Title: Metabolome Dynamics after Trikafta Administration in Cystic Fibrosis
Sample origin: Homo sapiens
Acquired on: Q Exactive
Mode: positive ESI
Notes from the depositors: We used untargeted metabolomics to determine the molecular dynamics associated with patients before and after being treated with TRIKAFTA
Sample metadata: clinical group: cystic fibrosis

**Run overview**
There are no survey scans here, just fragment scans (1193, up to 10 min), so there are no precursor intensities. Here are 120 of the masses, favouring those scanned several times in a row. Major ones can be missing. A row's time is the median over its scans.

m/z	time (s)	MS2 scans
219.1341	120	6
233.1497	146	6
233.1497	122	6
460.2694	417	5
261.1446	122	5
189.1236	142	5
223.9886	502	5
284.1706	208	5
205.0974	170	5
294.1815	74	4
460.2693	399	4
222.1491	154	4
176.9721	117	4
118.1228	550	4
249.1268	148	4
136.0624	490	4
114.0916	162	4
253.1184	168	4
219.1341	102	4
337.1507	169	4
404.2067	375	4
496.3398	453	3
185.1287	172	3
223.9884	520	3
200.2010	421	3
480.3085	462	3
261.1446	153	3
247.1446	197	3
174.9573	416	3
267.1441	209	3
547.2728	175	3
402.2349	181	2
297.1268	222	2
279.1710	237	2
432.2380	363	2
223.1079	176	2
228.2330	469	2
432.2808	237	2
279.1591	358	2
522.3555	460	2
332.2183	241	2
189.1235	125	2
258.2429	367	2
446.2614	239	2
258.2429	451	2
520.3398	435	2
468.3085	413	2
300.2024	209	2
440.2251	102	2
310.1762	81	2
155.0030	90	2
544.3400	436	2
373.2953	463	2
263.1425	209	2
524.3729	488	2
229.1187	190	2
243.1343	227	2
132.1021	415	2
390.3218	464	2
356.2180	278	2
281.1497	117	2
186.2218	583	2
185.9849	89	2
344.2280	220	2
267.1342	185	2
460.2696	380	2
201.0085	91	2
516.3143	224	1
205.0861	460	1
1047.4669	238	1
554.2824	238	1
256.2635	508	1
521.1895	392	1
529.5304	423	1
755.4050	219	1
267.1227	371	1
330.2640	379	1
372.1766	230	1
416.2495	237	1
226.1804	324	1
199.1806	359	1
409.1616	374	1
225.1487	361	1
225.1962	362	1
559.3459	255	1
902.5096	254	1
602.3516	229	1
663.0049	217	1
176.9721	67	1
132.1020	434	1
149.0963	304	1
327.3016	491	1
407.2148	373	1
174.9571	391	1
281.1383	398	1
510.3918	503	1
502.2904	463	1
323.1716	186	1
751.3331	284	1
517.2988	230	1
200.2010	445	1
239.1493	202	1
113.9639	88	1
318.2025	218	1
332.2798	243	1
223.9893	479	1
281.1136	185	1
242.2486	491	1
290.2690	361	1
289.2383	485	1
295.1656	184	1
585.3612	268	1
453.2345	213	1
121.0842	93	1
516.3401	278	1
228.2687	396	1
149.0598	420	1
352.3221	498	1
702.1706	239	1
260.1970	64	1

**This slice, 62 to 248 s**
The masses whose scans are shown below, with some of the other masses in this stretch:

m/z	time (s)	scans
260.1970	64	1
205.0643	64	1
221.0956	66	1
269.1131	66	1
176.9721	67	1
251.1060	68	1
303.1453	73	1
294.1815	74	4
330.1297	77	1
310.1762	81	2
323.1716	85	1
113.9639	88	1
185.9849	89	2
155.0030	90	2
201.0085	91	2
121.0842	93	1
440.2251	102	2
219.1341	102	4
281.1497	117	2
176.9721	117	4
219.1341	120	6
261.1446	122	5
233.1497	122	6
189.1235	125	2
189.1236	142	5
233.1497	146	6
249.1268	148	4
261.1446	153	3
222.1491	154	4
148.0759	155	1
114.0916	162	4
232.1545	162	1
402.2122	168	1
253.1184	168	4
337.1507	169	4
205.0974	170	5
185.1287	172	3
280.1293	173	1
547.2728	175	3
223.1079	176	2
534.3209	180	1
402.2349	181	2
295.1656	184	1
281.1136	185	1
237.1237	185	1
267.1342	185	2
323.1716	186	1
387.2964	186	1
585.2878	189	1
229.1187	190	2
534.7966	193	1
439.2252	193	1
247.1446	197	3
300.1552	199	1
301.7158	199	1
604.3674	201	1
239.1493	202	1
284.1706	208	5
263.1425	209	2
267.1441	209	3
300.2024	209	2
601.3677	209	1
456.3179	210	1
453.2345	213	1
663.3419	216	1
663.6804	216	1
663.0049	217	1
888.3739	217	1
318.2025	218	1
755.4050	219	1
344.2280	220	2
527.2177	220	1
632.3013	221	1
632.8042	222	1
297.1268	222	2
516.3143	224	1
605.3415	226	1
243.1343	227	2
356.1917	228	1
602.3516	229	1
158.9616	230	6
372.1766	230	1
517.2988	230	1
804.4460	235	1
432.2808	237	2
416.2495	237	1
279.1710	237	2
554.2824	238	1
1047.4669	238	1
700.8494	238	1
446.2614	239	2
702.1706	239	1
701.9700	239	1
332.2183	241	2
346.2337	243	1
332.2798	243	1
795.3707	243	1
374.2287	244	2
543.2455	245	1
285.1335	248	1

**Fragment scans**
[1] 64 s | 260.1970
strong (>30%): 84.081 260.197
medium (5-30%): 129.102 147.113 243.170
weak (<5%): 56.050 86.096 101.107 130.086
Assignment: Assigned ions: 243.170 C12H23N2O3+, 129.102 C6H13N2O+, 84.081 C5H10N+. Neutral formula C12H25N3O3 ([M+H]+); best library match H-Lys-Leu-OH, SMILES CC(C)CC(NC(=O)C(N)CCCCN)C(=O)O. No standard was run, so an isomer is possible. Belongs to Organic acids and derivatives > Carboxylic acids and derivatives.

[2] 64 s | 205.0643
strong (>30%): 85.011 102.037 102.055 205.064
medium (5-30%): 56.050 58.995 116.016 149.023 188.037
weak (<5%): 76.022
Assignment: Peaks explained: 116.016 C4H6NOS+, 102.055 C4H8NO2+, 102.037 C4H8NS+, 85.011 C4H5S+. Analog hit: Cys-gly | NC(CS)C(=O)NCC(=O)O | [M+H]+ | delta +26.0157 | +C2H2. (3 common, 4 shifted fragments) Likely C7H12N2O3S, observed as [M+H]+. The formula is firmer than the structure.

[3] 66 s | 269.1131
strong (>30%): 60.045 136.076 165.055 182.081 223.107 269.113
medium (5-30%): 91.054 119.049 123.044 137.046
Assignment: Peaks explained: 223.107 C11H15N2O3+, 182.081 C9H12NO3+, 165.055 C9H9O3+, 136.076 C8H10NO+, 119.049 C8H7O+, 60.045 C2H6NO+. Level 2: Ser-Tyr | C12H16N2O5 | [M+H]+ | c1cc(CC(NC(=O)C(N)CO)C(=O)O)ccc1O No standard was run, so an isomer is possible.

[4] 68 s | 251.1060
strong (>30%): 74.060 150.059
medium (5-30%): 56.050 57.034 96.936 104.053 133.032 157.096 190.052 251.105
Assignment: Assigned ions: 150.059 C5H12NO2S+, 133.032 C5H9O2S+, 104.053 C4H10NS+, 74.060 C3H8NO+, 57.034 C3H5O+, 56.050 C3H6N+. C9H18N2O4S, [M+H]+: Thr-Met or an isomer (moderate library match). CSCCC(NC(=O)C(N)C(C)O)C(=O)O

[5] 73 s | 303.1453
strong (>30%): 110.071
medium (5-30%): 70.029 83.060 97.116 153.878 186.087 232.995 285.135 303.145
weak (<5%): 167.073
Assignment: Peaks explained: 285.135 C15H17N4O2+, 186.087 C7H12N3O3+, 110.071 C5H8N3+, 83.060 C4H7N2+, 70.029 C3H4NO+. Ion C15H19N4O3+, likely [M+H]+ of C15H18N4O3; structure open. Likely class: Carboxylic acids and derivatives.
Structure candidates for C15H18N4O3 [M+H]+, most likely first:
- 0.18 Histidinyl-Phenylalanine, NC(Cc1cnc[nH]1)C(=O)NC(Cc1ccccc1)C(=O)O
- 0.04 Phe-his, NC(Cc1ccccc1)C(=O)NC(Cc1cnc[nH]1)C(=O)O
- 0.78 other

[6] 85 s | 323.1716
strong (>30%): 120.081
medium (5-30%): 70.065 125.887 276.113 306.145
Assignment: Assigned product ions: 306.145 C15H20N3O4+, 120.081 C8H10N+. Ion C15H23N4O4+, likely [M+H]+ of C15H22N4O4; structure open.
Structure candidates for C15H22N4O4 [M+H]+, most likely first:
- 0.09 NC(=O)NCCCC(NC(=O)C(N)Cc1ccccc1)C(=O)O (in silico)
- 0.04 NCCC(NC(=O)CNC(=O)C(N)Cc1ccccc1)C(=O)O (in silico)
- 0.87 other

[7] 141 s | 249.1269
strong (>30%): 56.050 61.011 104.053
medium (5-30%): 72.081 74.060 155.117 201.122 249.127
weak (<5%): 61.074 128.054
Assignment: Peaks explained: 104.053 C4H10NS+, 56.050 C3H6N+. [M+H]+ of C10H20N2O3S. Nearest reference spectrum met-val, CSCCC(N)C(=O)NC(C(=O)O)C(C)C; the fit is partial, so an isomer is as likely. Compound class: Organic acids and derivatives > Carboxylic acids and derivatives.

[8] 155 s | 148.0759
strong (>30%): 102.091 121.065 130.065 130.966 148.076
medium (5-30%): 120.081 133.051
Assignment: Losses from the precursor: H2O to 130.065, HCN to 121.065, CO to 120.081. Peaks explained: 130.065 C9H8N+, 121.065 C8H9O+, 120.081 C8H10N+. Composition C9H10NO+; not identified further.

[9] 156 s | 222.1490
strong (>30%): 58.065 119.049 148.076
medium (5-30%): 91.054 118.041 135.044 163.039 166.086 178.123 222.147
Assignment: Peaks explained: 148.076 C9H10NO+, 119.049 C8H7O+, 91.054 C7H7+, 58.065 C3H8N+. Composition C13H20NO2+; not identified further.

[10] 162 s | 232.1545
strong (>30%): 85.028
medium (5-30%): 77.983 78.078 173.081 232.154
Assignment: Assigned product ions: 173.081 C8H13O4+, 85.028 C4H5O2+. Composition C11H22NO4+; not identified further.

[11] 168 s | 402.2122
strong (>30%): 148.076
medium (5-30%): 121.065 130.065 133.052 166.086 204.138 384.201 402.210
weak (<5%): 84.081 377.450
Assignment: Assigned product ions: 384.201 C19H30NO7+, 148.076 C9H10NO+. Composition C19H32NO8+; not identified further. Likely class: Organooxygen compounds.

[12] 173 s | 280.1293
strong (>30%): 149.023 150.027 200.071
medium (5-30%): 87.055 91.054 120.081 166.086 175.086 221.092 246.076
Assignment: Assigned product ions: 200.071 C12H10NO2+, 149.023 C8H5O3+. Likely asparaginyl-phenylalanine, NC(=O)CC(N)C(=O)NC(Cc1ccccc1)C(=O)O or a close isomer (C13H17N3O4, [M+H]+). Likely class: Carboxylic acids and derivatives.

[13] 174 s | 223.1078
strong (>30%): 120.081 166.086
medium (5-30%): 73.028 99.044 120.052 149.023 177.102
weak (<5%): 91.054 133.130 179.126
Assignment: Peaks explained: 166.086 C9H12NO2+, 120.081 C8H10N+. Glycyl-phenylalanine, NCC(=O)NC(Cc1ccccc1)C(=O)O or a close isomer (C11H14N2O3, [M+H]+). Likely class: Carboxylic acids and derivatives.

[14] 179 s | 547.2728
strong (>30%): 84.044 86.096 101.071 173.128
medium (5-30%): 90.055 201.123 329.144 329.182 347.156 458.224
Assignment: Assigned ions: 347.156 C13H23N4O7+, 201.123 C9H17N2O3+, 173.128 C8H17N2O2+, 101.071 C4H9N2O+, 86.096 C5H12N+, 84.044 C4H6NO+. Ion C22H39N6O10+, likely [M+H]+ of C22H38N6O10; structure open. Likely class: Carboxylic acids and derivatives.
Structure candidates for C22H38N6O10 [M+H]+, most likely first:
- 0.17 CC(C)CC(NC(=O)C(N)CO)C(=O)NC(CCC(N)=O)C(=O)NC(CCC(=O)O)C(=O)NC(C)C(=O)O (in silico)
- 0.83 other

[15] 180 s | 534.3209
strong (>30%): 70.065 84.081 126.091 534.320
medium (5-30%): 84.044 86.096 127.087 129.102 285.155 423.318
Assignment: Fragments with one fitting formula: 129.102 C6H13N2O+, 126.091 C7H12NO+, 86.096 C5H12N+, 84.081 C5H10N+, 70.065 C4H8N+. Commonly read as 84.081 (lysine or pipecolate immonium), 70.065 (proline immonium), though other structures fit. No formula scored well. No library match.

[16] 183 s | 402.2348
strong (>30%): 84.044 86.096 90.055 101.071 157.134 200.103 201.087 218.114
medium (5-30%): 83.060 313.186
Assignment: Assigned product ions: 218.114 C8H16N3O4+, 200.103 C8H14N3O3+, 157.134 C8H17N2O+, 101.071 C4H9N2O+, 86.096 C5H12N+, 84.044 C4H6NO+. Ion C17H32N5O6+, likely [M+H]+ of C17H31N5O6; structure open. Likely class: Polypeptides.

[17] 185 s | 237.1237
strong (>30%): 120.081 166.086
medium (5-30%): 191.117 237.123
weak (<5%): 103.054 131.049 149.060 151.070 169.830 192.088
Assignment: Assigned ions: 191.117 C11H15N2O+, 166.086 C9H12NO2+, 120.081 C8H10N+. Ion C12H17N2O3+, likely [M+H]+ of C12H16N2O3; structure open. Likely class: Carboxylic acids and derivatives.
Structure candidates for C12H16N2O3 [M+H]+, most likely first:
- 0.31 Ala-phe, CC(N)C(=O)NC(Cc1ccccc1)C(=O)O
- 0.69 other

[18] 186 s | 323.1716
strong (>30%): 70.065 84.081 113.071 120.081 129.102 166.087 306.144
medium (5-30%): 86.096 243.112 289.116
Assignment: Assigned ions: 120.081 C8H10N+, 84.081 C5H10N+, 70.065 C4H8N+. Ion C15H23N4O4+, likely [M+H]+ of C15H22N4O4; structure open. Likely class: Carboxylic acids and derivatives.
Structure candidates for C15H22N4O4 [M+H]+, most likely first:
- 0.21 NC(=O)NCCCC(N)C(=O)NC(Cc1ccccc1)C(=O)O (in silico)
- 0.79 other

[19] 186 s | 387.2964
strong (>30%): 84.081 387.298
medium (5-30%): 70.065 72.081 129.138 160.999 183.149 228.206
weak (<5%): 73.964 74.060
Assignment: Assigned ions: 183.149 C10H19N2O+, 129.138 C7H17N2+, 84.081 C5H10N+, 74.060 C3H8NO+, 72.081 C4H10N+, 70.065 C4H8N+. Ion C19H39N4O4+, likely [M+H]+ of C19H38N4O4; structure open. Likely class: Carboxylic acids and derivatives.

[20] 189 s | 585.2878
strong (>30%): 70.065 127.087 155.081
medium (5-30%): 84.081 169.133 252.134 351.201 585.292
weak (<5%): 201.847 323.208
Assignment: Ion C25H41N6O10+, likely [M+H]+ of C25H40N6O10; structure open. Likely class: Polypeptides.
Structure candidates for C25H40N6O10 [M+H]+, most likely first:
- 0.21 CC(C)C(NC(=O)C1CCCN1C(=O)C1CCCN1C(=O)CN)C(=O)NC(CO)C(=O)NC(CCC(=O)O)C(=O)O (in silico)
- 0.79 other

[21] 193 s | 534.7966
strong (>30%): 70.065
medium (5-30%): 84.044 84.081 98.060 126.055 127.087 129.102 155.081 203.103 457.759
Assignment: Fragments with one fitting formula: 155.081 C7H11N2O2+, 129.102 C6H13N2O+, 127.087 C6H11N2O+, 84.081 C5H10N+, 70.065 C4H8N+. Commonly read as 70.065 (proline immonium), though other structures fit. No formula scored well. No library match.

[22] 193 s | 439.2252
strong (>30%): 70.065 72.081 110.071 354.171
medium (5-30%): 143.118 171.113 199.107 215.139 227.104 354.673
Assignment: Fragments with one fitting formula: 171.113 C8H15N2O2+, 143.118 C7H15N2O+, 110.071 C5H8N3+, 72.081 C4H10N+, 70.065 C4H8N+. Commonly read as 110.071 (histidine immonium), 70.065 (proline immonium), though other structures fit. No formula scored well. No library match.

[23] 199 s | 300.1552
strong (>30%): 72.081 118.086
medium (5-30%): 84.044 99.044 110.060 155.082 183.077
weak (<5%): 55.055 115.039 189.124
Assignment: Assigned ions: 155.082 C7H11N2O2+, 118.086 C5H12NO2+, 84.044 C4H6NO+, 72.081 C4H10N+. Composition C13H22N3O5+; not identified further.

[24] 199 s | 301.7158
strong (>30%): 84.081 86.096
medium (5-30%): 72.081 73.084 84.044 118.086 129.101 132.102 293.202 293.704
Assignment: Fragments with one fitting formula: 86.096 C5H12N+, 84.081 C5H10N+, 84.044 C4H6NO+, 72.081 C4H10N+. Commonly read as 86.096 (leucine or isoleucine immonium), 84.081 (lysine or pipecolate immonium), though other structures fit. No formula scored well. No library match.

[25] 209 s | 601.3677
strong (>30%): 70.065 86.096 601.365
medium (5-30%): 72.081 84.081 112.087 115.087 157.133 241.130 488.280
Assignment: Assigned ions: 241.130 C10H17N4O3+, 157.133 C8H17N2O+, 112.087 C5H10N3+, 86.096 C5H12N+, 84.081 C5H10N+, 70.065 C4H8N+. Ion C26H49N8O8+, likely [M+H]+ of C26H48N8O8; structure open.

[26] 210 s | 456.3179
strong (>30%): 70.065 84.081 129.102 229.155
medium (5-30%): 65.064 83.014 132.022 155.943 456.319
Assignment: Fragments: 229.155 C11H21N2O3+, 70.065 C4H8N+. Composition C22H42N5O5+; not identified further.

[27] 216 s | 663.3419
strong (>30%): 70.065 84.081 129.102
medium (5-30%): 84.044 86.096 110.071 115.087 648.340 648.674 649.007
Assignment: Fragments with one fitting formula: 129.102 C6H13N2O+, 86.096 C5H12N+, 84.081 C5H10N+, 84.044 C4H6NO+, 70.065 C4H8N+. Commonly read as 84.081 (lysine or pipecolate immonium), 84.044 (glutamate or glutamine fragment), 70.065 (proline immonium), though other structures fit. No formula scored well. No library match.

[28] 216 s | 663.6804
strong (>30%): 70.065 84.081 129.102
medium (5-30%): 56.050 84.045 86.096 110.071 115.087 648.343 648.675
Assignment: Fragments with one fitting formula: 129.102 C6H13N2O+, 86.096 C5H12N+, 84.081 C5H10N+, 84.045 C4H6NO+, 70.065 C4H8N+. Commonly read as 86.096 (leucine or isoleucine immonium), 84.081 (lysine or pipecolate immonium), 84.045 (glutamate or glutamine fragment), though other structures fit. No formula scored well. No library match.

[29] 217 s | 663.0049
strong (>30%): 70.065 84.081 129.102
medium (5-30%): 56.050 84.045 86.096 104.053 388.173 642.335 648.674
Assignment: Fragments with one fitting formula: 129.102 C6H13N2O+, 86.096 C5H12N+, 84.081 C5H10N+, 84.045 C4H6NO+, 70.065 C4H8N+. Commonly read as 86.096 (leucine or isoleucine immonium), 84.081 (lysine or pipecolate immonium), 84.045 (glutamate or glutamine fragment), though other structures fit. No formula scored well. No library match.

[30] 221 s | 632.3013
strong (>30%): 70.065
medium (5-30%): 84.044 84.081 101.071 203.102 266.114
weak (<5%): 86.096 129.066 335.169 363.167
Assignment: Fragments with one fitting formula: 101.071 C4H9N2O+, 84.081 C5H10N+, 84.044 C4H6NO+, 70.065 C4H8N+. Commonly read as 70.065 (proline immonium), though other structures fit. No formula scored well. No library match.

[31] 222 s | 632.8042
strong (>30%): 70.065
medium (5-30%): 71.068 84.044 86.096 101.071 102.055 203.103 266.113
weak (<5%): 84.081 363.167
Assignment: Fragments with one fitting formula: 102.055 C4H8NO2+, 101.071 C4H9N2O+, 86.096 C5H12N+, 84.044 C4H6NO+, 70.065 C4H8N+. Commonly read as 84.044 (glutamate or glutamine fragment), 70.065 (proline immonium), though other structures fit. No formula scored well. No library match.

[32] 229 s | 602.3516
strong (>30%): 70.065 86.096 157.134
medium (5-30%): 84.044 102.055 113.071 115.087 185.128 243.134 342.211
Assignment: Fragments with one fitting formula: 157.134 C8H17N2O+, 115.087 C5H11N2O+, 113.071 C5H9N2O+, 86.096 C5H12N+, 70.065 C4H8N+. Commonly read as 86.096 (leucine or isoleucine immonium), 70.065 (proline immonium), though other structures fit. No formula scored well. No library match.

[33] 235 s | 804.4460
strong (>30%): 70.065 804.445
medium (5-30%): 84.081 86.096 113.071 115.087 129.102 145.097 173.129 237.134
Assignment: Fragments with one fitting formula: 173.129 C8H17N2O2+, 129.102 C6H13N2O+, 113.071 C5H9N2O+, 86.096 C5H12N+, 70.065 C4H8N+. Commonly read as 70.065 (proline immonium), though other structures fit. No formula scored well. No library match.

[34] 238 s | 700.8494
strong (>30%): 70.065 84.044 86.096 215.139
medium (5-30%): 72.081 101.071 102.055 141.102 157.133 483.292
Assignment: Fragments with one fitting formula: 102.055 C4H8NO2+, 101.071 C4H9N2O+, 86.096 C5H12N+, 84.044 C4H6NO+, 70.065 C4H8N+. Commonly read as 86.096 (leucine or isoleucine immonium), 84.044 (glutamate or glutamine fragment), 70.065 (proline immonium), though other structures fit. No formula scored well. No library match.

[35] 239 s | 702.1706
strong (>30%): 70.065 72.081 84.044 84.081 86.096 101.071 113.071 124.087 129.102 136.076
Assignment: Fragments with one fitting formula: 101.071 C4H9N2O+, 86.096 C5H12N+, 84.081 C5H10N+, 72.081 C4H10N+, 70.065 C4H8N+. Commonly read as 86.096 (leucine or isoleucine immonium), 84.081 (lysine or pipecolate immonium), 70.065 (proline immonium), though other structures fit. No formula scored well. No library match.

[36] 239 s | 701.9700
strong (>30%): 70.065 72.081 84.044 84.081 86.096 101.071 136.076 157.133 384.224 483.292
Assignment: Fragments with one fitting formula: 101.071 C4H9N2O+, 86.096 C5H12N+, 84.044 C4H6NO+, 72.081 C4H10N+, 70.065 C4H8N+. Commonly read as 86.096 (leucine or isoleucine immonium), 84.044 (glutamate or glutamine fragment), 70.065 (proline immonium), though other structures fit. No formula scored well. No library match.

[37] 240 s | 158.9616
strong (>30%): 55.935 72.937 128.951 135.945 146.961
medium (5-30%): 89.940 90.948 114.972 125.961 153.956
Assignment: Likely salt cluster ion.

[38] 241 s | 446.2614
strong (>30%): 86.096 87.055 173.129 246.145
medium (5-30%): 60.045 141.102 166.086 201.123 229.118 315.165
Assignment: Peaks explained: 173.129 C8H17N2O2+, 86.096 C5H12N+. Ion C19H36N5O7+, likely [M+H]+ of C19H35N5O7; structure open.

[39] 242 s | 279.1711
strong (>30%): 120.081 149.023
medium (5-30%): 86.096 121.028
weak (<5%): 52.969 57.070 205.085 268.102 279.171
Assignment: Peaks explained: 149.023 C8H5O3+, 121.028 C7H5O2+, 120.081 C8H10N+, 86.096 C5H12N+. Ion C15H23N2O3+, likely [M+H]+ of C15H22N2O3; structure open. Likely class: Carboxylic acids and derivatives.
Structure candidates for C15H22N2O3 [M+H]+, most likely first:
- 0.12 H-Leu-Phe-OH, CC(C)CC(N)C(=O)NC(Cc1ccccc1)C(=O)O
- 0.06 H-Phe-Leu-OH, CC(C)CC(NC(=O)C(N)Cc1ccccc1)C(=O)O
- 0.05 H-Ile-Phe, CCC(C)C(N)C(=O)NC(Cc1ccccc1)C(=O)O
- 0.03 Phenylalanylisoleucine, CCC(C)C(NC(=O)C(N)Cc1ccccc1)C(=O)O
- 0.74 other

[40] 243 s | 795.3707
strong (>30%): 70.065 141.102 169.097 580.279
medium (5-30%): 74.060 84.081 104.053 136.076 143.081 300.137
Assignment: Fragments with one fitting formula: 169.097 C8H13N2O2+, 141.102 C7H13N2O+, 136.076 C8H10NO+, 84.081 C5H10N+, 70.065 C4H8N+. Commonly read as 136.076 (tyrosine immonium), 70.065 (proline immonium), though other structures fit. No formula scored well. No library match.

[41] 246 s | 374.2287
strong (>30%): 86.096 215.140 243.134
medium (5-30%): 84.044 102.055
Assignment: Peaks explained: 243.134 C11H19N2O4+, 86.096 C5H12N+. Ion C17H32N3O6+, likely [M+H]+ of C17H31N3O6; structure open.
Structure candidates for C17H31N3O6 [M+H]+, most likely first:
- 0.22 Ile-Glu-Leu, CCC(C)C(N)C(=O)NC(CCC(=O)O)C(=O)NC(CC(C)C)C(=O)O
- 0.16 Ile-Glu-Ile, CCC(C)C(N)C(=O)NC(CCC(=O)O)C(=O)NC(C(=O)O)C(C)CC
- 0.12 Leu-Glu-Leu, CC(C)CC(N)C(=O)NC(CCC(=O)O)C(=O)NC(CC(C)C)C(=O)O
- 0.09 Leu-Glu-Ile, CCC(C)C(NC(=O)C(CCC(=O)O)NC(=O)C(N)CC(C)C)C(=O)O
- 0.41 other

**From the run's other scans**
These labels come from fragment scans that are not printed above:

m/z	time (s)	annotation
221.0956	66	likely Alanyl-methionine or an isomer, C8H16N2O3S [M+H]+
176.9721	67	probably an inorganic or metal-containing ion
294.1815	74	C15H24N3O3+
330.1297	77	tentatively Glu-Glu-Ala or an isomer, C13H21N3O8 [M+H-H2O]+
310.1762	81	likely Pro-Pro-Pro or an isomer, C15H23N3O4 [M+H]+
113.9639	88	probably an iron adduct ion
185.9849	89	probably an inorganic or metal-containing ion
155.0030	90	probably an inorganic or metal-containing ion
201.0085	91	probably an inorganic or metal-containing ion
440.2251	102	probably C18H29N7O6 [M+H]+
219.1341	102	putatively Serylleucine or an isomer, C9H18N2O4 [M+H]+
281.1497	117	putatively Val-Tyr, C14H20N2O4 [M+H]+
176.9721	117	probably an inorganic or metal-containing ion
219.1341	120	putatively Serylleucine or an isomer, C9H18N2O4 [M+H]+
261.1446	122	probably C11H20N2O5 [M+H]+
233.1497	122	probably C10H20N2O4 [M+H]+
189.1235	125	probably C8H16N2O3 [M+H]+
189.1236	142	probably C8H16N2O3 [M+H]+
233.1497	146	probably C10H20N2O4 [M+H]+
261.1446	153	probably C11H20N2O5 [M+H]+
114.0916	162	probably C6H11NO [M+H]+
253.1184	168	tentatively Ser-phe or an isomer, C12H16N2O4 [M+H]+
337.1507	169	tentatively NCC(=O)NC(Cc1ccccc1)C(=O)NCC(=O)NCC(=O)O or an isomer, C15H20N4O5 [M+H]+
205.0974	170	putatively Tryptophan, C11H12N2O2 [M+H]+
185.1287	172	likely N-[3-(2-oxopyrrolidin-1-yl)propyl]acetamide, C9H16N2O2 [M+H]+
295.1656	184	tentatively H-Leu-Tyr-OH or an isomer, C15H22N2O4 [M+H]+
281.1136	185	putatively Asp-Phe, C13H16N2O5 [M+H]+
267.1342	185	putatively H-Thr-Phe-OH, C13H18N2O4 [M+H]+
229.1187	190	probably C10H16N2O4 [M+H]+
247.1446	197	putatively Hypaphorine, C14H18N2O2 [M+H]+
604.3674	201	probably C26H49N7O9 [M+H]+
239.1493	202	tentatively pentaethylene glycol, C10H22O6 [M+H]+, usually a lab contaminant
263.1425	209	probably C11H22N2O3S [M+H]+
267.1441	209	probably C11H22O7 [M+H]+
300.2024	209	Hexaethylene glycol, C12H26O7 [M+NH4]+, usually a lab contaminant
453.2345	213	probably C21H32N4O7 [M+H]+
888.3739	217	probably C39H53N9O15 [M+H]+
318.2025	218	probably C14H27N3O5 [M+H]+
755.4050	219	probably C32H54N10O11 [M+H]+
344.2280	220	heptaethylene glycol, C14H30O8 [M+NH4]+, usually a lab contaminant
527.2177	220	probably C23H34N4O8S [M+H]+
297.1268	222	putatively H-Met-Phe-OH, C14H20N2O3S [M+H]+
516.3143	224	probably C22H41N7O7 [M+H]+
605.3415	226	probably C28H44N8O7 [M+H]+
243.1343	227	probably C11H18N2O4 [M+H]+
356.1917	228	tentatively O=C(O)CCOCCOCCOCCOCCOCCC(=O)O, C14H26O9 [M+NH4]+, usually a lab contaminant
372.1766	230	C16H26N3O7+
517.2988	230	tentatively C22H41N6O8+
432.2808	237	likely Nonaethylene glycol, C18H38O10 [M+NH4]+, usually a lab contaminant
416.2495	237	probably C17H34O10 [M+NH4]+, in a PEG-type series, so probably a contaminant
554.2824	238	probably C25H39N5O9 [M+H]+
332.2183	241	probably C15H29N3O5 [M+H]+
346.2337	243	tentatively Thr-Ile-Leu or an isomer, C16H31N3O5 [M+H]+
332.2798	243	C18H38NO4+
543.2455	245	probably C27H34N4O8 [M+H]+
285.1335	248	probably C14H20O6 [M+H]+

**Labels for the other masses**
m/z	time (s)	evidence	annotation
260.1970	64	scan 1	putatively H-Lys-Leu-OH or an isomer, C12H25N3O3 [M+H]+
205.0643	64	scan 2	probably C7H12N2O3S [M+H]+
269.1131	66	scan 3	putatively Ser-Tyr, C12H16N2O5 [M+H]+
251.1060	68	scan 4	tentatively Thr-Met or an isomer, C9H18N2O4S [M+H]+
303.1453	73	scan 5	probably C15H18N4O3 [M+H]+
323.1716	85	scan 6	probably C15H22N4O4 [M+H]+
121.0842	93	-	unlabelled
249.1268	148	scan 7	tentatively met-val or an isomer, C10H20N2O3S [M+H]+
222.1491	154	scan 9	C13H20NO2+
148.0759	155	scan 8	C9H10NO+
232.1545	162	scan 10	C11H22NO4+
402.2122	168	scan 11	C19H32NO8+
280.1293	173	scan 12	likely asparaginyl-phenylalanine or an isomer, C13H17N3O4 [M+H]+
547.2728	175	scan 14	probably C22H38N6O10 [M+H]+
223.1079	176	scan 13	Glycyl-phenylalanine or an isomer, C11H14N2O3 [M+H]+
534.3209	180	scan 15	unlabelled
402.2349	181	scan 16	probably C17H31N5O6 [M+H]+
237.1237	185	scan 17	probably C12H16N2O3 [M+H]+
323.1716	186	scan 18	probably C15H22N4O4 [M+H]+
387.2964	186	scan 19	probably C19H38N4O4 [M+H]+
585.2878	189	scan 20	probably C25H40N6O10 [M+H]+
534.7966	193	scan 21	unlabelled
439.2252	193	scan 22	unlabelled
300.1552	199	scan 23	C13H22N3O5+
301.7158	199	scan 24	unlabelled
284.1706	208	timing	probably [M+NH4]+ of the molecule that gives 267.1441 (C11H22O7)
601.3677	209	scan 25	probably C26H48N8O8 [M+H]+
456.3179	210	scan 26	C22H42N5O5+
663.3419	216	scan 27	unlabelled
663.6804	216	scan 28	unlabelled
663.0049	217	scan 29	unlabelled
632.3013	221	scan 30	unlabelled
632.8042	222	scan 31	unlabelled
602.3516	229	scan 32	unlabelled
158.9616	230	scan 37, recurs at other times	probably a salt cluster ion (perhaps background, or a peak's tail)
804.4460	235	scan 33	unlabelled
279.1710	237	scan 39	probably C15H22N2O3 [M+H]+
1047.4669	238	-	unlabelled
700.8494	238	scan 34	unlabelled
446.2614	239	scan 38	probably C19H35N5O7 [M+H]+
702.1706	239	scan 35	unlabelled
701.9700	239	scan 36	unlabelled
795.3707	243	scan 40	unlabelled
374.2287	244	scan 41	probably C17H31N3O6 [M+H]+

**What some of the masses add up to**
- At 209 s, 2 masses probably come from one molecule, C11H22O7: 267.1441 [M+H]+ and 284.1706 [M+NH4]+.